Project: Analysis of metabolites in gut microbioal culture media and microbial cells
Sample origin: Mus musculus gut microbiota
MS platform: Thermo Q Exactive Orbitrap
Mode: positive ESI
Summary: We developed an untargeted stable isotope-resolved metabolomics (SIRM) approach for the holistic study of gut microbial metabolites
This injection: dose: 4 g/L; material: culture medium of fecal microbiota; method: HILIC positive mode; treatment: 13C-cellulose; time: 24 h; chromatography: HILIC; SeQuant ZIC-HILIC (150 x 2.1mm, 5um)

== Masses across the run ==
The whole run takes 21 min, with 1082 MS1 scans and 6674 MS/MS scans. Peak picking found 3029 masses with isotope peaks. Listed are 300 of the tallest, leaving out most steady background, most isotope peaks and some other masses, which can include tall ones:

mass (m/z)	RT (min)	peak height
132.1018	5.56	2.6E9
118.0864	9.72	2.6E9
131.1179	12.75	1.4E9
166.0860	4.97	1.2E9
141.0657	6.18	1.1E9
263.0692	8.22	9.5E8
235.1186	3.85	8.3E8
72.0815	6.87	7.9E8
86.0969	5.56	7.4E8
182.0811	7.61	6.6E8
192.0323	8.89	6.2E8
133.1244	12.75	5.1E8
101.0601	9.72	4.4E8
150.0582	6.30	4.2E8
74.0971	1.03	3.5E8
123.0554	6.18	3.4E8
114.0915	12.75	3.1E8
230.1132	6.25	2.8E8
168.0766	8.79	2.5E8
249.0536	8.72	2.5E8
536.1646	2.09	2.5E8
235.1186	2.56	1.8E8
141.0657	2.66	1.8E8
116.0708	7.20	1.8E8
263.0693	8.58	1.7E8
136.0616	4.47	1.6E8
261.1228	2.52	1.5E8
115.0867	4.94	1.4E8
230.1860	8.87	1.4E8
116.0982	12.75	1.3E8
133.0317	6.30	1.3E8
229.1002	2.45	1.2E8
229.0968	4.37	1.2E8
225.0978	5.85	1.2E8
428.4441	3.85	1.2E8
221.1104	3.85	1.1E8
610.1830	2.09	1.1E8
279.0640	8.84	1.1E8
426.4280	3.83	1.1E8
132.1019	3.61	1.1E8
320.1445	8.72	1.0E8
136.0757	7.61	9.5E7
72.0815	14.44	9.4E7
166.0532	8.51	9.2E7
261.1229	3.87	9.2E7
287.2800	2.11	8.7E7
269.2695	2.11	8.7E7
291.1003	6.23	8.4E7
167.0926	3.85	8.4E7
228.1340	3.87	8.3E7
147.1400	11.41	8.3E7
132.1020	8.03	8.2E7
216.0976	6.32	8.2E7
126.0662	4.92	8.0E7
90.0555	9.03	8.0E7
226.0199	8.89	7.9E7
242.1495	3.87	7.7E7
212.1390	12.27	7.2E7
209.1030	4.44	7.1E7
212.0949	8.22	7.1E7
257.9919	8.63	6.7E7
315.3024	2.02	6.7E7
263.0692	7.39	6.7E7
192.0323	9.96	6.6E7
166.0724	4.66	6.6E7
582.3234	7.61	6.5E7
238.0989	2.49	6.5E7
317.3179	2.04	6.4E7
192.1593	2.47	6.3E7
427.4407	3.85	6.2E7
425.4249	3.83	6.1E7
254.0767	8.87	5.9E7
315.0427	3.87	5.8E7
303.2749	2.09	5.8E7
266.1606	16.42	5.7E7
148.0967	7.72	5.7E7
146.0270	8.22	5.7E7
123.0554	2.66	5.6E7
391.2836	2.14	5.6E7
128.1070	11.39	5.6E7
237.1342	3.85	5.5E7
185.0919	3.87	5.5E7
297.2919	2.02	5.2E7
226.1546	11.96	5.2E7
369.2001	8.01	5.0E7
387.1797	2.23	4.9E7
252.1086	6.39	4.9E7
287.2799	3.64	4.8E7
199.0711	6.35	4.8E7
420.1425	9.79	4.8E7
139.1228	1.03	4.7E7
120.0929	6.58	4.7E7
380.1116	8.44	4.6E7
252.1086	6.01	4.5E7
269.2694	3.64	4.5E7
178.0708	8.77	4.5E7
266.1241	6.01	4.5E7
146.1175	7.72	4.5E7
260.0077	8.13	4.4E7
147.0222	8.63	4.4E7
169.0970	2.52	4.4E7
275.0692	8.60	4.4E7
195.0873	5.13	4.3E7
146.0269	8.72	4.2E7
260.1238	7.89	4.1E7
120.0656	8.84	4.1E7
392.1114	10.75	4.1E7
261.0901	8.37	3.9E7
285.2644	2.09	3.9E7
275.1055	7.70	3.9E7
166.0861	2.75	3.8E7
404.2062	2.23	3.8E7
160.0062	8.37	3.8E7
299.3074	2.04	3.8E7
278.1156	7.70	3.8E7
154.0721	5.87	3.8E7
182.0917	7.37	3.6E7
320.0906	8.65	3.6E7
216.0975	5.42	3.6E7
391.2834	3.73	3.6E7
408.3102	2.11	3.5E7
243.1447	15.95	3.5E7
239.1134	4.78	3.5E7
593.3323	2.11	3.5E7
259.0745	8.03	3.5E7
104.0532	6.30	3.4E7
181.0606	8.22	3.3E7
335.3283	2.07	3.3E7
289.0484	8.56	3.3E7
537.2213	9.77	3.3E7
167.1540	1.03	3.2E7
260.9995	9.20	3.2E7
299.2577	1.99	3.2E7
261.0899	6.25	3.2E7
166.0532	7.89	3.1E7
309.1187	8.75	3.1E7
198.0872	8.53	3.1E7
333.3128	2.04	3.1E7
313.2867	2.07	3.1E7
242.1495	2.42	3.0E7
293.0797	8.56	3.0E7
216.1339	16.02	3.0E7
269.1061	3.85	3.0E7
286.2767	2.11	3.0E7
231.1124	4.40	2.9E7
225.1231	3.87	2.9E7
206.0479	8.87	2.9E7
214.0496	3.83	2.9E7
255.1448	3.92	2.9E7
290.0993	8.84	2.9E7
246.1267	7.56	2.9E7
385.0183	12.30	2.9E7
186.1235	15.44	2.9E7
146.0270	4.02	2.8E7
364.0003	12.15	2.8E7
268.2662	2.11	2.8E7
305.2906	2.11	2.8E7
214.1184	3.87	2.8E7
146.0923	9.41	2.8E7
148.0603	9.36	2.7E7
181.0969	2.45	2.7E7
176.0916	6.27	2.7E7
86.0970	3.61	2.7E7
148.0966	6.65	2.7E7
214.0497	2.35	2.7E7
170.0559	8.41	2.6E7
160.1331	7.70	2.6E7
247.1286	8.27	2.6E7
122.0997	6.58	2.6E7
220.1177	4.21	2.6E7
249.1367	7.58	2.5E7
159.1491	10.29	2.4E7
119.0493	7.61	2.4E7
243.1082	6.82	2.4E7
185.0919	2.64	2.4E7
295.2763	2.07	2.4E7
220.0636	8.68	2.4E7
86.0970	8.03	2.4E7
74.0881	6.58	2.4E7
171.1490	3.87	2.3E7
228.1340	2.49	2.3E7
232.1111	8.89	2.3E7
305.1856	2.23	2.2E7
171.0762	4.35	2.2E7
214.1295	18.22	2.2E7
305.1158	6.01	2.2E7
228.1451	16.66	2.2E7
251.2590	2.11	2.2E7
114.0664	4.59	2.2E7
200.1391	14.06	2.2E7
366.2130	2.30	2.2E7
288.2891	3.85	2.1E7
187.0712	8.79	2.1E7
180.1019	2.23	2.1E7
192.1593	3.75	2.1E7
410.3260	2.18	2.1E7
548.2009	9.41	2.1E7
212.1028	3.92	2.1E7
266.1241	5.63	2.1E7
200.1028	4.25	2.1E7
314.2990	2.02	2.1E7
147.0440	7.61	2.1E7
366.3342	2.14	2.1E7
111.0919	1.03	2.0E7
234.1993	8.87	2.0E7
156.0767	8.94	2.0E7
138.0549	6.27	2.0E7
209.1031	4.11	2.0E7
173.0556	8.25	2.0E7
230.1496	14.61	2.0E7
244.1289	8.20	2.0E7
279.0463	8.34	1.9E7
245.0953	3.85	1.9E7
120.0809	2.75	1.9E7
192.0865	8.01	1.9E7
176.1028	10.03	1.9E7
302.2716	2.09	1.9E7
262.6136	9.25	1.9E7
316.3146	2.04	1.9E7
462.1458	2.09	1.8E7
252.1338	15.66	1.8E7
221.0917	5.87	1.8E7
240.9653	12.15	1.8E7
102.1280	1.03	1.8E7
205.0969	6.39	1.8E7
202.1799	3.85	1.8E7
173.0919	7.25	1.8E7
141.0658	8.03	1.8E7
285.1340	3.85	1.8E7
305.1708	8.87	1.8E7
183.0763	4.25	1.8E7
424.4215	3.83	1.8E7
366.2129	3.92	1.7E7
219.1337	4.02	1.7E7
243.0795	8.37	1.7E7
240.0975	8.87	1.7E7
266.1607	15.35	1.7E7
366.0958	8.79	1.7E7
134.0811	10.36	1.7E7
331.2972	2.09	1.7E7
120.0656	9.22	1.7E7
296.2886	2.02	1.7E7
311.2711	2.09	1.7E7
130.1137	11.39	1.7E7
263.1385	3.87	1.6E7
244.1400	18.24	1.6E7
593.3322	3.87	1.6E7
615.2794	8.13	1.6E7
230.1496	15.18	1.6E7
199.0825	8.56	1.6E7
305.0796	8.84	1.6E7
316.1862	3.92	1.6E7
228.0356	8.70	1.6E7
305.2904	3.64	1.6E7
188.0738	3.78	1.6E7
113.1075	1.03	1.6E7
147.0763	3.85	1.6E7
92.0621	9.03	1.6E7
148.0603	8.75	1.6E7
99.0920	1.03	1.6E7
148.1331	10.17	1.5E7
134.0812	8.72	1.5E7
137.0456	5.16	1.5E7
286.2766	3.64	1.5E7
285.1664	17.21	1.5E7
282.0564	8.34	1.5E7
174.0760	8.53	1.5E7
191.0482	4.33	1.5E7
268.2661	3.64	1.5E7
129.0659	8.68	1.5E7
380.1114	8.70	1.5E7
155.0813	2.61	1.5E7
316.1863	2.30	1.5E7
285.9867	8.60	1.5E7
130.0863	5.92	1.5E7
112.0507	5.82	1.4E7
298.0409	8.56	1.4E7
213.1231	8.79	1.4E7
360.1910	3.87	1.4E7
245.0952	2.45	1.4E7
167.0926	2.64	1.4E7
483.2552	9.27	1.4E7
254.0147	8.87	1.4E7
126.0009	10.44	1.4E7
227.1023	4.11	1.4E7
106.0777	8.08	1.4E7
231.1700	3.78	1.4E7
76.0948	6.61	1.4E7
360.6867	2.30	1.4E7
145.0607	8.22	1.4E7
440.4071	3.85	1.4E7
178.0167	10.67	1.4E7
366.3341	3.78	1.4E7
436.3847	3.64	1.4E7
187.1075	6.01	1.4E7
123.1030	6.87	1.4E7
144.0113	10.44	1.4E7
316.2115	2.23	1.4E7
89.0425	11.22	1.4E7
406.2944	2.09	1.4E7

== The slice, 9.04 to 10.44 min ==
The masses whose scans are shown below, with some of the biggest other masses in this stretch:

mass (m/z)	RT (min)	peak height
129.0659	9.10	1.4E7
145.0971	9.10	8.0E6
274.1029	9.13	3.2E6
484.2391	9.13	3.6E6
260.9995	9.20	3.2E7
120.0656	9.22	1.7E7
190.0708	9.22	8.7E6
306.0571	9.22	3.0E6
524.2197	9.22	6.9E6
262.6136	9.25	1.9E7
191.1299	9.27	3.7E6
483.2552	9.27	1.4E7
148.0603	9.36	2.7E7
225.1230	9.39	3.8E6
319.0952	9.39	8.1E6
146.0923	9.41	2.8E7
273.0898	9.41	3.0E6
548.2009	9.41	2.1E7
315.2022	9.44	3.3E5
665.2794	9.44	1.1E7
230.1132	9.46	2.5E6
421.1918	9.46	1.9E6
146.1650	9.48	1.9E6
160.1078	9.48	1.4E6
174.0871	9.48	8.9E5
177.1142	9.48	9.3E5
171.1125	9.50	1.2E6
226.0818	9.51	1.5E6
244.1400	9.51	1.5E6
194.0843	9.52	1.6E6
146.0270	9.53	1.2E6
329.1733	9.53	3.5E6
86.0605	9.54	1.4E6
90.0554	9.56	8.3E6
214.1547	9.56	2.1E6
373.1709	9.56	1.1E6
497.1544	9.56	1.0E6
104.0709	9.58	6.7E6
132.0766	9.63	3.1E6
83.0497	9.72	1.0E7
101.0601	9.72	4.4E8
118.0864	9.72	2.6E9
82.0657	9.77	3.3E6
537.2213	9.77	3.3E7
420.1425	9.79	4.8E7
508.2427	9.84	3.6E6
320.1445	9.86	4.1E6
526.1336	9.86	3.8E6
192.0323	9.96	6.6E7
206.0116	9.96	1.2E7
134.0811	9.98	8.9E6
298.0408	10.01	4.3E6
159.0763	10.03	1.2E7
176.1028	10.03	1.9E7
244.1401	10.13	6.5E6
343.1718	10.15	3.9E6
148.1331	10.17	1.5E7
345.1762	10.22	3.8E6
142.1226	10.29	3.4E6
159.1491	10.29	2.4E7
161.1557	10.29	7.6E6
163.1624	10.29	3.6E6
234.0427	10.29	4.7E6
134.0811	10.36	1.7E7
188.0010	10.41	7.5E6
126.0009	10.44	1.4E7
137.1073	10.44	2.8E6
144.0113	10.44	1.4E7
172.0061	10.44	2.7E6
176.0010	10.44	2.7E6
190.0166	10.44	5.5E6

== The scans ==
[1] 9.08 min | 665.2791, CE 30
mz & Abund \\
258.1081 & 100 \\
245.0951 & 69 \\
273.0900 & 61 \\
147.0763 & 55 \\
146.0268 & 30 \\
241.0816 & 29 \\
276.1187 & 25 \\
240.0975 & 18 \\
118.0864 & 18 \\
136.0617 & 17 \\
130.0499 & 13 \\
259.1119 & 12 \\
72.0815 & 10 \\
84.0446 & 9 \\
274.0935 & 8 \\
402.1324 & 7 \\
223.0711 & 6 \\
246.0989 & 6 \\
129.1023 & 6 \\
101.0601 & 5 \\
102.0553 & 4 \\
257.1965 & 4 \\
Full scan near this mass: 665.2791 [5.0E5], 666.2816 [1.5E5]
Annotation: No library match. Formula: undetermined. Fragments with one fitting formula: 147.0763 C5H11N2O3+, 130.0499 C5H8NO3+, 118.0864 C5H12NO2+, 84.0446 C4H6NO+, 72.0815 C4H10N+.

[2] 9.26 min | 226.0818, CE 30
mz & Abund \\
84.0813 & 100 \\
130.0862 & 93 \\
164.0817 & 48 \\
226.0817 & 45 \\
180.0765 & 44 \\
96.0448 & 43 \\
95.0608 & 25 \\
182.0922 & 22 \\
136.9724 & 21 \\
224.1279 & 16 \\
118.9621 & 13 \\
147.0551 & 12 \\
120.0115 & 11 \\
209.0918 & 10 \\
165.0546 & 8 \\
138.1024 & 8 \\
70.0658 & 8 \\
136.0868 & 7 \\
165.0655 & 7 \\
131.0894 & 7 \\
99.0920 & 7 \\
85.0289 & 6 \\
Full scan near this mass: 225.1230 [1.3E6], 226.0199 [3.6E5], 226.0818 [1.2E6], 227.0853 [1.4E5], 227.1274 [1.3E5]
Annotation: Likely formula C9H11N3O4 ([M+H]+, ion C9H12N3O4+).
Fragment ions: 226.0817 precursor; 182.0922 C8H12N3O2+ (loss of CO2); 180.0765 C8H10N3O2+ (loss of CH2O2); 165.0655 C8H9N2O2+ (loss of CH3NO2); 164.0817 C8H10N3O+ (loss of CH2O3); 147.0551 C8H7N2O+ (loss of CH5NO3); 138.1024 C7H12N3+ (loss of C2O4); 136.0868 C7H10N3+ (loss of C2H2O4); 130.0862 C6H12NO2+ (loss of C3N2O2); 96.0448 C5H6NO+ (loss of C4H6N2O3); 95.0608 C5H7N2+ (loss of C4H5NO4); 85.0289 C4H5O2+ (loss of C5H7N3O2); 84.0813 C5H10N+ (loss of C4H2N2O4); 70.0658 C4H8N+ (loss of C5H4N2O4)

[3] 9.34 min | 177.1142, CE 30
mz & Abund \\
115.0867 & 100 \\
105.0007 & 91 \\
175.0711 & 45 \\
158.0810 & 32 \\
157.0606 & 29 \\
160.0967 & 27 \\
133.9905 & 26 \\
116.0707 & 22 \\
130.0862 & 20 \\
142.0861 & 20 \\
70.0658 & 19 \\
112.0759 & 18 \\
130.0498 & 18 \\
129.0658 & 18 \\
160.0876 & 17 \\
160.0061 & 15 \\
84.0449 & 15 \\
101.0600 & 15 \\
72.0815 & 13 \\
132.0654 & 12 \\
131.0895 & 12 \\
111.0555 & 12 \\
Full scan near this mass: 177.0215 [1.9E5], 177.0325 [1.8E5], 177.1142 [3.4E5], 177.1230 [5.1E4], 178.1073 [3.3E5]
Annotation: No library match. Formula: undetermined. Fragments with one fitting formula: 72.0815 C4H10N+, 70.0658 C4H8N+. The spectrum may be mixed.

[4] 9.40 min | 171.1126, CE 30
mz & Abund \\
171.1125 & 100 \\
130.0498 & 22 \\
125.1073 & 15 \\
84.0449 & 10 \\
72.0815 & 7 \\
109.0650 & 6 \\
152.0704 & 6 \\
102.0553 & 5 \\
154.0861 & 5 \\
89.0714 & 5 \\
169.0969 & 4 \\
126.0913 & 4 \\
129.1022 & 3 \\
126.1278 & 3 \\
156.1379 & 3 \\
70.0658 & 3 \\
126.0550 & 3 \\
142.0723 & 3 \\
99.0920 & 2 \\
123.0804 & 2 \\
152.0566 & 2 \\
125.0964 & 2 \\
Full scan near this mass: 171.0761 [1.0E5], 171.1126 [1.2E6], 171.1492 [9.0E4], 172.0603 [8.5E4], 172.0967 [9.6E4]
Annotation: The ion is C8H15N2O2+.
Fragment ions: 171.1125 precursor; 154.0861 C8H12NO2+ (loss of NH3); 129.1022 C6H13N2O+ (loss of C2H2O); 126.0913 C7H12NO+ (loss of CH3NO); 126.0550 C6H8NO2+ (loss of C2H7N); 125.1073 C7H13N2+ (loss of CH2O2); 109.0650 C7H9O+ (loss of CH6N2O); 102.0553 C4H8NO2+ (loss of C4H7N); 99.0920 C5H11N2+ (loss of C3H4O2); 89.0714 C3H9N2O+ (loss of C5H6O); 84.0449 C4H6NO+ (loss of C4H9NO); 72.0815 C4H10N+ (loss of C4H5NO2); 70.0658 C4H8N+ (loss of C4H7NO2)

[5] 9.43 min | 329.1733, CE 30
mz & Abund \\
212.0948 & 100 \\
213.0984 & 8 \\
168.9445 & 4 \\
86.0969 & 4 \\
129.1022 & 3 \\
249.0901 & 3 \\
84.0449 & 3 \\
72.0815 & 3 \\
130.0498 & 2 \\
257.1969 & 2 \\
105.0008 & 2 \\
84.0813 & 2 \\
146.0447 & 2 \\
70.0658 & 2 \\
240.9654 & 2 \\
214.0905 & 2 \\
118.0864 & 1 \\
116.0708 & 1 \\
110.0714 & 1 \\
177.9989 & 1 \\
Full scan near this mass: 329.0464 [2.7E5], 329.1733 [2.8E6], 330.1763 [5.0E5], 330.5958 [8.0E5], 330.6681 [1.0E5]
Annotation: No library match. Formula candidates: C14H26N4O3P+, score 0.13.

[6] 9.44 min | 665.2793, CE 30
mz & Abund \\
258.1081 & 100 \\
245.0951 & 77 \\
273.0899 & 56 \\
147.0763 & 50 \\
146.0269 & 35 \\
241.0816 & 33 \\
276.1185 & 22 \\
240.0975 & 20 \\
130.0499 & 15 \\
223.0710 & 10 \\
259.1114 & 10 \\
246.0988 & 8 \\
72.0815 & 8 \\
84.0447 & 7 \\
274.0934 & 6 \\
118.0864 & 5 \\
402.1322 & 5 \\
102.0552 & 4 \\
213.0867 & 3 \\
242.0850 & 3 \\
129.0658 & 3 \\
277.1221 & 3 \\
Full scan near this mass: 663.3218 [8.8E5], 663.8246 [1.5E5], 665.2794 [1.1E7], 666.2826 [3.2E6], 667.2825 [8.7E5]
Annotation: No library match. Formula: undetermined. Fragments with one fitting formula: 147.0763 C5H11N2O3+, 130.0499 C5H8NO3+, 118.0864 C5H12NO2+, 84.0447 C4H6NO+, 72.0815 C4H10N+.

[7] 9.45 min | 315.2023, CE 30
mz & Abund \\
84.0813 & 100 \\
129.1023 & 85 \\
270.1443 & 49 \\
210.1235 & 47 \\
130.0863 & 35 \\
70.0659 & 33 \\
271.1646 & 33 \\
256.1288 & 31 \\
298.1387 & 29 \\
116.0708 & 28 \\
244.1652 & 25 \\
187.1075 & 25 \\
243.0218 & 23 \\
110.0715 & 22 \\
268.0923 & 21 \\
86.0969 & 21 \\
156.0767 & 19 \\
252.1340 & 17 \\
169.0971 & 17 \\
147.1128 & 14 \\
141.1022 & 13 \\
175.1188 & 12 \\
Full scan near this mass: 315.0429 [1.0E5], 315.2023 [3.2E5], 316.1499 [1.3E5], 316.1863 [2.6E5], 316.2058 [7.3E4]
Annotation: [M+H]+ of C14H26N4O4; a weak lead is alanylprolyllysine, CC(N)C(=O)N1CCCC1C(=O)NC(CCCCN)C(=O)O or something close to it.
Fragment ions: 271.1646 C13H23N2O4+ (loss of CH4N2); 270.1443 C12H20N3O4+ (loss of C2H7N); 256.1288 C11H18N3O4+ (loss of C3H9N); 252.1340 C12H18N3O3+; 244.1652 C11H22N3O3+ (loss of C3H5NO); 210.1235 C10H16N3O2+ (loss of C4H11NO2); 187.1075 C8H15N2O3+ (loss of C6H12N2O); 175.1188 C6H15N4O2+ (loss of C8H12O2); 169.0971 C8H13N2O2+ (loss of C6H14N2O2); 156.0767 C6H10N3O2+ (loss of C8H17NO2); 147.1128 C6H15N2O2+ (loss of C8H12N2O2); 141.1022 C7H13N2O+ (loss of C7H14N2O3); 130.0863 C6H12NO2+ (loss of C8H15N3O2); 129.1023 C6H13N2O+ (loss of C8H14N2O3); 116.0708 C5H10NO2+ (loss of C9H17N3O2); 110.0715 C5H8N3+; 86.0969 C5H12N+; 84.0813 C5H10N+; 70.0659 C4H8N+
Structure candidates for C14H26N4O4 [M+H]+, most likely first: alanylprolyllysine, CC(N)C(=O)N1CCCC1C(=O)NC(CCCCN)C(=O)O 7%; Ala-Lys-Pro, CC(N)C(=O)NC(CCCCN)C(=O)N1CCCC1C(=O)O 4%; not listed 89%

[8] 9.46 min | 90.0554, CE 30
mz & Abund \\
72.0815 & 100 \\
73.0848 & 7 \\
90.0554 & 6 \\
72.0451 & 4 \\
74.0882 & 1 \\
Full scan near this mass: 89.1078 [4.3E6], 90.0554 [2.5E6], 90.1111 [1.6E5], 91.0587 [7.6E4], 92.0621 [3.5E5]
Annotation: The ion is C3H8NO2+. Much of the strong signal is not assigned to this ion.

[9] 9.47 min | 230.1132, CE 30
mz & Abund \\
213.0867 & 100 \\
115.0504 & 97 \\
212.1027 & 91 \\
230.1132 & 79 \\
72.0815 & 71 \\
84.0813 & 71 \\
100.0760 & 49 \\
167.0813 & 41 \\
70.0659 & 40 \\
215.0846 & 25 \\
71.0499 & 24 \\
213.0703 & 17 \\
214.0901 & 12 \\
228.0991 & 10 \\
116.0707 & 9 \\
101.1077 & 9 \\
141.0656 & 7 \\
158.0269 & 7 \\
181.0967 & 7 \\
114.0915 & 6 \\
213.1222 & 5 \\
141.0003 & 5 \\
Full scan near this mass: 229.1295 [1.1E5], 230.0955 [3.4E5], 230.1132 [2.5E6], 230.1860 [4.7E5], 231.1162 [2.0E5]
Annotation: Likely formula C9H15N3O4 ([M+H]+, ion C9H16N3O4+). Class: Carboxylic acids and derivatives.
Fragment ions: 230.1132 precursor; 213.0867 C9H13N2O4+ (loss of NH3); 212.1027 C9H14N3O3+ (loss of H2O); 167.0813 C8H11N2O2+ (loss of CH5NO2); 141.0656 C6H9N2O2+ (loss of C3H7NO2); 116.0707 C5H10NO2+ (loss of C4H6N2O2); 115.0504 C4H7N2O2+ (loss of C5H9NO2); 114.0915 C6H12NO+ (loss of C3H4N2O3); 101.1077 C5H13N2+ (loss of C4H3NO4); 100.0760 C5H10NO+ (loss of C4H6N2O3); 84.0813 C5H10N+ (loss of C4H6N2O4); 72.0815 C4H10N+ (loss of C5H6N2O4); 71.0499 C4H7O+ (loss of C5H9N3O3); 70.0659 C4H8N+ (loss of C5H8N2O4)

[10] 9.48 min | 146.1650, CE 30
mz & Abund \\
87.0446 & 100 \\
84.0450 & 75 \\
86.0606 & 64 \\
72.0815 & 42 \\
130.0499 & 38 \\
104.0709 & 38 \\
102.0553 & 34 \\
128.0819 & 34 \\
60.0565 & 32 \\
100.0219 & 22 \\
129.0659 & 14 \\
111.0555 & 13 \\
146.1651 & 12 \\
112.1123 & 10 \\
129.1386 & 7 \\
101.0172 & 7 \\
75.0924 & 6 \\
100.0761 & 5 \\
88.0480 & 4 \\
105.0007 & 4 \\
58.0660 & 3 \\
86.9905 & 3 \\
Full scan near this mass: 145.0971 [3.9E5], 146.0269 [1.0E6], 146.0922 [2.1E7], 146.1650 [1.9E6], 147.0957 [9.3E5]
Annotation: The ion is C7H20N3+. The spectrum may be mixed.

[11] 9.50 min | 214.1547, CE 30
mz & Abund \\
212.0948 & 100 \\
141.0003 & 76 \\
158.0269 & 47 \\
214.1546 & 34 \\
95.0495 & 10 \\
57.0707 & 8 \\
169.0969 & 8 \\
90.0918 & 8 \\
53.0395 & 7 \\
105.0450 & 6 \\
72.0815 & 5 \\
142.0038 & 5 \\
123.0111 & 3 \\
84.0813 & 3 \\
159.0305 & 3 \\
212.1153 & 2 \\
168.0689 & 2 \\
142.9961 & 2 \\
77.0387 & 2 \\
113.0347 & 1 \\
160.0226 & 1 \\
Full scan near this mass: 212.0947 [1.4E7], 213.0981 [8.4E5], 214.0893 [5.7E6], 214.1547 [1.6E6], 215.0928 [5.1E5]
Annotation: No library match. Formula: undetermined. Fragments with one fitting formula: 95.0495 C6H7O+, 90.0918 C4H12NO+, 72.0815 C4H10N+, 57.0707 C4H9+, 53.0395 C4H5+. The spectrum may be mixed.

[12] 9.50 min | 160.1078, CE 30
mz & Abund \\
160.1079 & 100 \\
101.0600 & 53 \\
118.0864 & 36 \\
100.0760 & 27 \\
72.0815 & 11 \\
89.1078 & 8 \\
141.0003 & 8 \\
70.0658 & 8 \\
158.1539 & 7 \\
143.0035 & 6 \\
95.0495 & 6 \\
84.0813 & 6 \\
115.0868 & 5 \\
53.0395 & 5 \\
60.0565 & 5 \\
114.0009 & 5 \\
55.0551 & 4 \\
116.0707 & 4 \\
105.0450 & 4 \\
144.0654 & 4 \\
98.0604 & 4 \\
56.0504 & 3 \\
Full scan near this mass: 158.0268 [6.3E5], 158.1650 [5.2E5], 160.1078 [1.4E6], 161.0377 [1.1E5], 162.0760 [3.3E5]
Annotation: Likely formula C6H13N3O2 ([M+H]+, ion C6H14N3O2+).
Fragment ions: 160.1079 precursor; 118.0864 C5H12NO2+ (loss of CH2N2); 116.0707 C5H10NO2+ (loss of CH4N2); 115.0868 C5H11N2O+ (loss of CH3NO); 101.0600 C5H9O2+ (loss of CH5N3); 100.0760 C5H10NO+ (loss of CH4N2O); 98.0604 C5H8NO+ (loss of CH6N2O); 89.1078 C4H13N2+ (loss of C2HNO2); 84.0813 C5H10N+ (loss of CH4N2O2); 72.0815 C4H10N+ (loss of C2H4N2O2); 70.0658 C4H8N+ (loss of C2H6N2O2); 56.0504 C3H6N+ (loss of C3H8N2O2); 55.0551 C4H7+ (loss of C2H7N3O2); 53.0395 C4H5+ (loss of C2H9N3O2)

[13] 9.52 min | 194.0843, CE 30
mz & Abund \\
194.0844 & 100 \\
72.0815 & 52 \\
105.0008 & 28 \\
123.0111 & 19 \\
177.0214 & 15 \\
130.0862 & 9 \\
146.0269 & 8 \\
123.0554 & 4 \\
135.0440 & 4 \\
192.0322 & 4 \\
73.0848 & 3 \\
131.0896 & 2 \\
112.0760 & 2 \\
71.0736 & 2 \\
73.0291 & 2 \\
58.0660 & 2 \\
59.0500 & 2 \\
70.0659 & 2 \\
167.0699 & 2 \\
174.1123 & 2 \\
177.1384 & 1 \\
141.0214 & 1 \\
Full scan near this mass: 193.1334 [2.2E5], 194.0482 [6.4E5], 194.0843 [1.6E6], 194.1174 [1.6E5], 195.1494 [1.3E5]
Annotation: Likely formula C7H17NO4S ([M+H-H2O]+, ion C7H16NO3S+). This scan alone may not settle the call.
Fragment ions: 194.0844 precursor; 146.0269 C5H8NO2S+; 130.0862 C6H12NO2+ (loss of CH4OS); 123.0111 C3H7O3S+ (loss of C4H9N); 105.0008 C3H5O2S+ (loss of C4H11NO); 72.0815 C4H10N+ (loss of C3H6O3S)
Structure candidates for C7H17NO4S [M+H-H2O]+, most likely first: 3-[2-hydroxypropyl(methyl)amino]propane-1-sulfonic acid, CC(O)CN(C)CCCS(=O)(=O)O 32%; not listed 68%

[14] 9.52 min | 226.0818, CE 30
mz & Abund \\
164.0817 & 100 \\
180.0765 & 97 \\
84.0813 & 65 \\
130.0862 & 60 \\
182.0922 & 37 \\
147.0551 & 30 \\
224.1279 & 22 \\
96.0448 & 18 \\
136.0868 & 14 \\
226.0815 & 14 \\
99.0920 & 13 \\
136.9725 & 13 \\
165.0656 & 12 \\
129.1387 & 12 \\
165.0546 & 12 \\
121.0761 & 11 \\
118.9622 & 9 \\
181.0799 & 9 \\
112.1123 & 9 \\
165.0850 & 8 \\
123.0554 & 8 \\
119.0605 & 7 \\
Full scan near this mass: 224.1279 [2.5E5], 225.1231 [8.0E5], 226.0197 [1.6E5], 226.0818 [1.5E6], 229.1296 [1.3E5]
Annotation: Likely formula C9H11N3O4 ([M+H]+, ion C9H12N3O4+).
Fragment ions: 226.0815 precursor; 182.0922 C8H12N3O2+ (loss of CO2); 180.0765 C8H10N3O2+ (loss of CH2O2); 165.0656 C8H9N2O2+ (loss of CH3NO2); 164.0817 C8H10N3O+ (loss of CH2O3); 147.0551 C8H7N2O+ (loss of CH5NO3); 136.0868 C7H10N3+ (loss of C2H2O4); 130.0862 C6H12NO2+ (loss of C3N2O2); 123.0554 C6H7N2O+ (loss of C3H5NO3); 121.0761 C7H9N2+ (loss of C2H3NO4); 119.0605 C7H7N2+ (loss of C2H5NO4); 96.0448 C5H6NO+ (loss of C4H6N2O3); 84.0813 C5H10N+ (loss of C4H2N2O4)

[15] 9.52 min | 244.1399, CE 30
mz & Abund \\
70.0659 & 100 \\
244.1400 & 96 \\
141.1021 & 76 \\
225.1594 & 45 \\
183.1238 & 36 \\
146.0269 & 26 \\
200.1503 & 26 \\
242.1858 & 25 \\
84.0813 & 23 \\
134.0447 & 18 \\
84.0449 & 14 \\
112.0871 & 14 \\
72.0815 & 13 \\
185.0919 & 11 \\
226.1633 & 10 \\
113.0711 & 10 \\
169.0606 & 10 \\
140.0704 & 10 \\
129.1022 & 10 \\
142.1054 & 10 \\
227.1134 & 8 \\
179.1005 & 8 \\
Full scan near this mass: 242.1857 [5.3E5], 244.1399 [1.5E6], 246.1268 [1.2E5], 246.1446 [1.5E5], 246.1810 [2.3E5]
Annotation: Likely formula C9H17N5O3 ([M+H]+, ion C9H18N5O3+).
Fragment ions: 244.1400 precursor; 227.1134 C9H15N4O3+ (loss of NH3); 200.1503 C8H18N5O+ (loss of CO2); 185.0919 C8H13N2O3+ (loss of CH5N3); 183.1238 C8H15N4O+ (loss of CH3NO2); 169.0606 C7H9N2O3+ (loss of C2H9N3); 141.1021 C7H13N2O+ (loss of C2H5N3O2); 140.0704 C7H10NO2+ (loss of C2H8N4O); 129.1022 C6H13N2O+ (loss of C3H5N3O2); 113.0711 C5H9N2O+ (loss of C4H9N3O2); 112.0871 C5H10N3+ (loss of C4H8N2O3); 84.0813 C5H10N+ (loss of C4H8N4O3); 84.0449 C4H6NO+ (loss of C5H12N4O2); 72.0815 C4H10N+ (loss of C5H8N4O3); 70.0659 C4H8N+ (loss of C5H10N4O3)
Structure candidates for C9H17N5O3 [M+H]+, most likely first: C=C(NC(=O)C(N)CCCNC(=N)N)C(=O)O (in silico) 10%; not listed 90%

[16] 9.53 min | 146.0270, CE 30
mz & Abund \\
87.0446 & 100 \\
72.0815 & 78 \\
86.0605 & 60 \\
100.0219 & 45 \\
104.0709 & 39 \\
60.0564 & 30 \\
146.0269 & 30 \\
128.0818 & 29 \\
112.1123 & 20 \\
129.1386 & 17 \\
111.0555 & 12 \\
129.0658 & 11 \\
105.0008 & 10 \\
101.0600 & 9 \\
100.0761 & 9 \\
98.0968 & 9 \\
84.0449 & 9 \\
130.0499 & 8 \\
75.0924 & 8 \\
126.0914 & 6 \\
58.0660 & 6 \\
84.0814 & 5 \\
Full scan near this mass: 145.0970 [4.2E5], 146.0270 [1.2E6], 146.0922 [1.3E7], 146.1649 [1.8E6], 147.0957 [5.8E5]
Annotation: Best ion formula, uncertain: C5H8NO2S+. The spectrum may be mixed.
Fragment ions: 146.0269 precursor; 105.0008 C3H5O2S+ (loss of C2H3N); 100.0219 C4H6NS+ (loss of CH2O2); 87.0446 C4H7O2+ (loss of CHNS); 86.0605 C4H8NO+ (loss of COS); 84.0449 C4H6NO+ (loss of CH2OS); 58.0660 C3H8N+ (loss of C2O2S)

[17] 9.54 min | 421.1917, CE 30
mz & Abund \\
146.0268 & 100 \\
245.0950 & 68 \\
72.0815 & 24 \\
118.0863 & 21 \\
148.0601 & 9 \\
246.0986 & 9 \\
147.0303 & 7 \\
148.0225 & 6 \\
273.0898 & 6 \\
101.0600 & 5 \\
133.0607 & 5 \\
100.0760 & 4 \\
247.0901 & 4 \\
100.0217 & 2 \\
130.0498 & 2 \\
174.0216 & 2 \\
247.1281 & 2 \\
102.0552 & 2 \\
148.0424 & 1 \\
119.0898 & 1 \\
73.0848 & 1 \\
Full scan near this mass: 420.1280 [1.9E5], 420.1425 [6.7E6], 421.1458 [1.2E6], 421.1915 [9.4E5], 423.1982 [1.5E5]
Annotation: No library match. Formula: undetermined. Fragments with one fitting formula: 118.0863 C5H12NO2+, 72.0815 C4H10N+. The spectrum may be mixed.

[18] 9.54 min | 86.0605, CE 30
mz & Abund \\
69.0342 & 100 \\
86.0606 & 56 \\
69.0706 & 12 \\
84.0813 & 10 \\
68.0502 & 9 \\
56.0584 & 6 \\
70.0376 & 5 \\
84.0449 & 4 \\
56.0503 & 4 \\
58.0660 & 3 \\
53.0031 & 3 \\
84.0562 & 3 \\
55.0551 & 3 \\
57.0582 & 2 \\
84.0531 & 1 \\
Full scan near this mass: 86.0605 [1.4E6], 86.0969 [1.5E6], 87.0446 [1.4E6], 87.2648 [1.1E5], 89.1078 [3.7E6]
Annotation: The ion is C4H8NO+.
Fragment ions: 86.0606 precursor; 69.0342 C4H5O+ (loss of NH3); 68.0502 C4H6N+ (loss of H2O)

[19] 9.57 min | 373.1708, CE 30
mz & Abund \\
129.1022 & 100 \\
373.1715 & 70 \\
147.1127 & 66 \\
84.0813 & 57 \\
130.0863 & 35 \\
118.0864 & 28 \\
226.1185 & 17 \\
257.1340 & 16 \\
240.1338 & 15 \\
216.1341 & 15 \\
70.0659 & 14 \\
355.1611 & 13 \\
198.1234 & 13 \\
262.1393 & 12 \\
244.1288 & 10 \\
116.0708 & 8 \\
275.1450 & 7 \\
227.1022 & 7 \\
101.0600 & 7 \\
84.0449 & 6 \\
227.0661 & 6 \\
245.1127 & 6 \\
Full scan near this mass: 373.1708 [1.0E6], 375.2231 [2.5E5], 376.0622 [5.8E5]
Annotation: [M+H]+ of C15H24N4O7; a weak lead is PyroGlu-Asp-Lys, NCCCCC(NC(=O)C(CC(=O)O)NC(=O)C1CCC(=O)N1)C(=O)O or something close to it.
Fragment ions: 373.1715 precursor; 355.1611 C15H23N4O6+ (loss of H2O); 262.1393 C10H20N3O5+ (loss of C5H5NO2); 257.1340 C8H21N2O7+ (loss of C7H4N2); 245.1127 C10H17N2O5+ (loss of C5H8N2O2); 244.1288 C10H18N3O4+ (loss of C5H7NO3); 240.1338 C11H18N3O3+ (loss of C4H7NO4); 227.1022 C10H15N2O4+ (loss of C5H10N2O3); 227.0661 C9H11N2O5+ (loss of C6H14N2O2); 226.1185 C10H16N3O3+ (loss of C5H9NO4); 216.1341 C9H18N3O3+ (loss of C6H7NO4); 198.1234 C9H16N3O2+ (loss of C6H9NO5); 147.1127 C6H15N2O2+; 130.0863 C6H12NO2+; 129.1022 C6H13N2O+; 118.0864 C5H12NO2+; 116.0708 C5H10NO2+; 101.0600 C5H9O2+; 84.0813 C5H10N+; 84.0449 C4H6NO+; 70.0659 C4H8N+
Structure candidates for C15H24N4O7 [M+H]+, most likely first: PyroGlu-Asp-Lys, NCCCCC(NC(=O)C(CC(=O)O)NC(=O)C1CCC(=O)N1)C(=O)O 29%; not listed 71%

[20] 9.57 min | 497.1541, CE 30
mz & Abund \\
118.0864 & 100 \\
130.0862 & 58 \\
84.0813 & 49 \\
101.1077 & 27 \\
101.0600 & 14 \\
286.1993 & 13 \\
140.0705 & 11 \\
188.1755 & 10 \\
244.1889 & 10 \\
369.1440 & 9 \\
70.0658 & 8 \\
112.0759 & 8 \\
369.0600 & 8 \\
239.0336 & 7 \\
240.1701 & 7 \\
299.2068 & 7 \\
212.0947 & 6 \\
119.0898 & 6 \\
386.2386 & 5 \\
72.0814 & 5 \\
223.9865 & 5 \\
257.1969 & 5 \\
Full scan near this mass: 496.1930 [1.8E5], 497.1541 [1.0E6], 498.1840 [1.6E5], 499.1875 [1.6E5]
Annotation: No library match. Formula: undetermined. Fragments with one fitting formula: 118.0864 C5H12NO2+, 101.1077 C5H13N2+, 84.0813 C5H10N+, 72.0814 C4H10N+, 70.0658 C4H8N+.

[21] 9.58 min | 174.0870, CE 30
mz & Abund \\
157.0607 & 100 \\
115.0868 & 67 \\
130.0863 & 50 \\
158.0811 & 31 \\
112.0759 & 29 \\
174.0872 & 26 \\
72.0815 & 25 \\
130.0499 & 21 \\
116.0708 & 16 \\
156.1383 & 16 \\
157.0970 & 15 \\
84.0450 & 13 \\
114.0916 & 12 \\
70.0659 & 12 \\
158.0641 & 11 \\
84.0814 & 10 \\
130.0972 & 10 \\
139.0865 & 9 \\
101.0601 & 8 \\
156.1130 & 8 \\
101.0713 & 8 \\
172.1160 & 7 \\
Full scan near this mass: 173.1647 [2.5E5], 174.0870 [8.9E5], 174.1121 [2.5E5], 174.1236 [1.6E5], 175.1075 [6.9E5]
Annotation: Best ion formula, uncertain: C6H12N3O3+.
Fragment ions: 174.0872 precursor; 157.0607 C6H9N2O3+ (loss of NH3); 130.0972 C5H12N3O+ (loss of CO2); 130.0499 C5H8NO3+ (loss of CH4N2); 116.0708 C5H10NO2+ (loss of CH2N2O); 115.0868 C5H11N2O+ (loss of CHNO2); 101.0713 C4H9N2O+ (loss of C2H3NO2); 101.0601 C5H9O2+ (loss of CH3N3O); 84.0814 C5H10N+ (loss of CH2N2O3); 84.0450 C4H6NO+ (loss of C2H6N2O2); 72.0815 C4H10N+ (loss of C2H2N2O3); 70.0659 C4H8N+ (loss of C2H4N2O3)

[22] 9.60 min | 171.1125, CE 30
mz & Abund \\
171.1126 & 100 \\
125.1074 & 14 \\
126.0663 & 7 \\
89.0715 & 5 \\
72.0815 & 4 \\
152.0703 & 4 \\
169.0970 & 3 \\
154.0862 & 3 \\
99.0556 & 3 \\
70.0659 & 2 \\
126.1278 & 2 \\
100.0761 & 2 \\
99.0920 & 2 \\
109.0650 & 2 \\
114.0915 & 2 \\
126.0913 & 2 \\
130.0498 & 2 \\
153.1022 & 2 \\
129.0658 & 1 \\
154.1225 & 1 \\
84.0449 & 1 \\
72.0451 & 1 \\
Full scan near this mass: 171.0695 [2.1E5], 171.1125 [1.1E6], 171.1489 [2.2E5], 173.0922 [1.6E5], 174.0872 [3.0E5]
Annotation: Likely formula C8H14N2O2 ([M+H]+, ion C8H15N2O2+).
Fragment ions: 171.1126 precursor; 154.0862 C8H12NO2+ (loss of NH3); 153.1022 C8H13N2O+ (loss of H2O); 129.0658 C5H9N2O2+ (loss of C3H6); 126.0913 C7H12NO+ (loss of CH3NO); 125.1074 C7H13N2+ (loss of CH2O2); 114.0915 C6H12NO+ (loss of C2H3NO); 109.0650 C7H9O+ (loss of CH6N2O); 100.0761 C5H10NO+ (loss of C3H5NO); 99.0920 C5H11N2+ (loss of C3H4O2); 99.0556 C4H7N2O+ (loss of C4H8O); 89.0715 C3H9N2O+ (loss of C5H6O); 84.0449 C4H6NO+ (loss of C4H9NO); 72.0815 C4H10N+ (loss of C4H5NO2); 72.0451 C3H6NO+ (loss of C5H9NO); 70.0659 C4H8N+ (loss of C4H7NO2)
Structure candidates for C8H14N2O2 [M+H]+, most likely first: 2-methyl-5-propan-2-yl-2,5-dihydropyrazine-3,6-diol, CC1N=C(O)C(C(C)C)N=C1O 10%; not listed 90%

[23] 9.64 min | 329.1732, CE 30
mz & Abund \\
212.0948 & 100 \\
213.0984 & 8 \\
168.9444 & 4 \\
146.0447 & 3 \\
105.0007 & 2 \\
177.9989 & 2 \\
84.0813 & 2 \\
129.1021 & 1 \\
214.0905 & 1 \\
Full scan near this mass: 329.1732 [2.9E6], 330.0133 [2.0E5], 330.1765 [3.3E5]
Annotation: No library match. Formula candidates: C14H26N4O3P+, score 0.24.

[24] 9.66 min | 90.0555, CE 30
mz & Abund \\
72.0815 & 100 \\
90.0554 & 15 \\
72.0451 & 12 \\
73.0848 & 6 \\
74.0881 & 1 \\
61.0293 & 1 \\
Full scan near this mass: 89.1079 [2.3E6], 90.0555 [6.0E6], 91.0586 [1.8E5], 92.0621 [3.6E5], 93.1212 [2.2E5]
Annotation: Likely formula C3H7NO2 ([M+H]+, ion C3H8NO2+). Much of the strong signal is not assigned to this ion.

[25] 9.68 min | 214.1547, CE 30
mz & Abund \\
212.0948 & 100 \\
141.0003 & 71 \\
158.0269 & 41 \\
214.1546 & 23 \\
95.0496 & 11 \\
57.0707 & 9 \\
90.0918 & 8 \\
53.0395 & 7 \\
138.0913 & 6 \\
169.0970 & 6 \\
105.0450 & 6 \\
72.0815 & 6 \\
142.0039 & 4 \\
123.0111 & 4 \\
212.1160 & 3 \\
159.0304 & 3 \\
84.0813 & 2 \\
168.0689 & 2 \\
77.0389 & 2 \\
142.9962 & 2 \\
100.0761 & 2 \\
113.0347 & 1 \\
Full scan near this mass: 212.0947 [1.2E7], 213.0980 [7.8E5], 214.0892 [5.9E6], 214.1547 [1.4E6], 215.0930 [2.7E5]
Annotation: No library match. Formula: undetermined. Fragments with one fitting formula: 95.0496 C6H7O+, 90.0918 C4H12NO+, 72.0815 C4H10N+, 57.0707 C4H9+, 53.0395 C4H5+. The spectrum may be mixed.

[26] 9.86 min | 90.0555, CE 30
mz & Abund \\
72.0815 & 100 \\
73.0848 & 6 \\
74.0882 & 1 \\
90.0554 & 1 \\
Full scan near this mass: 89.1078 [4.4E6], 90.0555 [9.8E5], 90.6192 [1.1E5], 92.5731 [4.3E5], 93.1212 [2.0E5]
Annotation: The ion is C3H8NO2+. Much of the strong signal is not assigned to this ion.

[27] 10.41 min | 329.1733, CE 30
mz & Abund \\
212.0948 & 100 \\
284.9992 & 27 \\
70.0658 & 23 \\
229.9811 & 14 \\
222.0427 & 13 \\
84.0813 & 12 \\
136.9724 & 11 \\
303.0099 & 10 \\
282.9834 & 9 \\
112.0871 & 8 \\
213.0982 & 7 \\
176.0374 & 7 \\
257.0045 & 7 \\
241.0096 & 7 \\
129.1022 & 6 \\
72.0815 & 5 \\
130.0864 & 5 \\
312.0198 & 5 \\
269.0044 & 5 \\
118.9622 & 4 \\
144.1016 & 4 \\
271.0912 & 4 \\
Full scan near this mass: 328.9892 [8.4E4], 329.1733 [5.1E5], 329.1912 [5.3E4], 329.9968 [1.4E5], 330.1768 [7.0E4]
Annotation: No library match. Formula: undetermined. Fragments with one fitting formula: 84.0813 C5H10N+, 72.0815 C4H10N+, 70.0658 C4H8N+.

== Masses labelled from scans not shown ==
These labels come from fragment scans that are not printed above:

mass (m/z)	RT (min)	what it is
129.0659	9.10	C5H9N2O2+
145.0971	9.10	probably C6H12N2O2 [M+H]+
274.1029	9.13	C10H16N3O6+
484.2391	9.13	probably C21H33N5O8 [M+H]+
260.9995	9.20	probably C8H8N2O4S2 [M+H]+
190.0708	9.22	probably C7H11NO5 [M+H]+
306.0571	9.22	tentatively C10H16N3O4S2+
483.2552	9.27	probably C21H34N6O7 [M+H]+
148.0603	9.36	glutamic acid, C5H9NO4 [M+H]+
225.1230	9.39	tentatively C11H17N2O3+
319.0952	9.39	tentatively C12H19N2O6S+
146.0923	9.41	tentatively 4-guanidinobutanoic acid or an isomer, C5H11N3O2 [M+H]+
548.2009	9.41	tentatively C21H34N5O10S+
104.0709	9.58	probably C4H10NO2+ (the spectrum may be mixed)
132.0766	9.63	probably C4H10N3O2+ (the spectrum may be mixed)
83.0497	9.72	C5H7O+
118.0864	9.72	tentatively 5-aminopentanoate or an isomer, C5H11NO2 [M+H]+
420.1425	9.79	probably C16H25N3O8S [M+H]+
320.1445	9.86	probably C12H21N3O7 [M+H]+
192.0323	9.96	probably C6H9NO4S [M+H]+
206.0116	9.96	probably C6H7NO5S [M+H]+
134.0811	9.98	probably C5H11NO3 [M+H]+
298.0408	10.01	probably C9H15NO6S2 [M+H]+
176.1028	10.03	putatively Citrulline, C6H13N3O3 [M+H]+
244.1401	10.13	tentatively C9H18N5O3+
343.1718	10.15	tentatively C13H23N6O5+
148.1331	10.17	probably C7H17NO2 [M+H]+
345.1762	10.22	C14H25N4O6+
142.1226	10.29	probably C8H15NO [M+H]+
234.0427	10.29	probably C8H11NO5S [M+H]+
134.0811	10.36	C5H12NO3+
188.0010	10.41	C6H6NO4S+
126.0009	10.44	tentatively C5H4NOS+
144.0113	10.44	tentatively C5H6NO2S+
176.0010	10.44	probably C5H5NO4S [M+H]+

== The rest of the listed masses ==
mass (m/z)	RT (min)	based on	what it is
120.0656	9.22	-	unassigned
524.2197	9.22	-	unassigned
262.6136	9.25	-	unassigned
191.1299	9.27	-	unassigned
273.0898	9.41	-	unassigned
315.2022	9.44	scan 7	tentatively alanylprolyllysine or an isomer, C14H26N4O4 [M+H]+
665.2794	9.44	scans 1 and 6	unassigned
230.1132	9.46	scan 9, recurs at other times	probably C9H15N3O4 [M+H]+ (perhaps background, or a peak's tail)
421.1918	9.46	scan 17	unassigned
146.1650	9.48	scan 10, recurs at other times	probably C7H20N3+ (the spectrum may be mixed) (perhaps background, or a peak's tail)
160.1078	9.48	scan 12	probably C6H13N3O2 [M+H]+
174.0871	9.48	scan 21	tentatively C6H12N3O3+
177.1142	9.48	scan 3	unassigned
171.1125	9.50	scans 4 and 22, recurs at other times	probably C8H14N2O2 [M+H]+ (perhaps background, or a peak's tail)
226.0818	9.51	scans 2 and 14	probably C9H11N3O4 [M+H]+
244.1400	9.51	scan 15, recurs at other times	probably C9H17N5O3 [M+H]+ (perhaps background, or a peak's tail)
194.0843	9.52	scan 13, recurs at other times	probably C7H17NO4S [M+H-H2O]+ (perhaps background, or a peak's tail)
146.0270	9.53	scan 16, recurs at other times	tentatively C5H8NO2S+ (the spectrum may be mixed) (perhaps background, or a peak's tail)
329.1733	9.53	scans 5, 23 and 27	unassigned
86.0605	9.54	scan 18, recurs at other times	C4H8NO+ (perhaps background, or a peak's tail)
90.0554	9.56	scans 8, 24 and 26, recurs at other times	probably C3H7NO2 [M+H]+ (the spectrum may be mixed) (perhaps background, or a peak's tail)
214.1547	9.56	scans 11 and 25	unassigned
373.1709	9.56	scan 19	tentatively PyroGlu-Asp-Lys or an isomer, C15H24N4O7 [M+H]+
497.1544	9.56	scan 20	unassigned
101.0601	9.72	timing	probably [M+H-NH3]+ of the molecule that gives 118.0864 (tentatively 5-aminopentanoate or an isomer)
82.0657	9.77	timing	probably [M+H-2H2O]+ of the molecule that gives 118.0864 (tentatively 5-aminopentanoate or an isomer)
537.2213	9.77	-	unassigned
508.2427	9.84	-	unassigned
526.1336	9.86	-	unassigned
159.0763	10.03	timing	probably [M+H-NH3]+ of the molecule that gives 176.1028 (putatively Citrulline)
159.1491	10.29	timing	probably [M+NH4]+ of the molecule that gives 142.1226 (C8H15NO)
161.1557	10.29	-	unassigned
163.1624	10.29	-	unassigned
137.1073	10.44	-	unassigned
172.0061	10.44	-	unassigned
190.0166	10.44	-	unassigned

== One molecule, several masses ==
- At 9.72 min, 3 masses probably come from one molecule, tentatively 5-aminopentanoate or an isomer (C5H11NO2): 118.0864 [M+H]+, 82.0657 [M+H-2H2O]+ and 101.0601 [M+H-NH3]+.
- At 10.03 min, 2 masses probably come from one molecule, putatively Citrulline (C6H13N3O3): 176.1028 [M+H]+ and 159.0763 [M+H-NH3]+.
- At 10.29 min, 2 masses probably come from one molecule, C8H15NO: 142.1226 [M+H]+ and 159.1491 [M+NH4]+.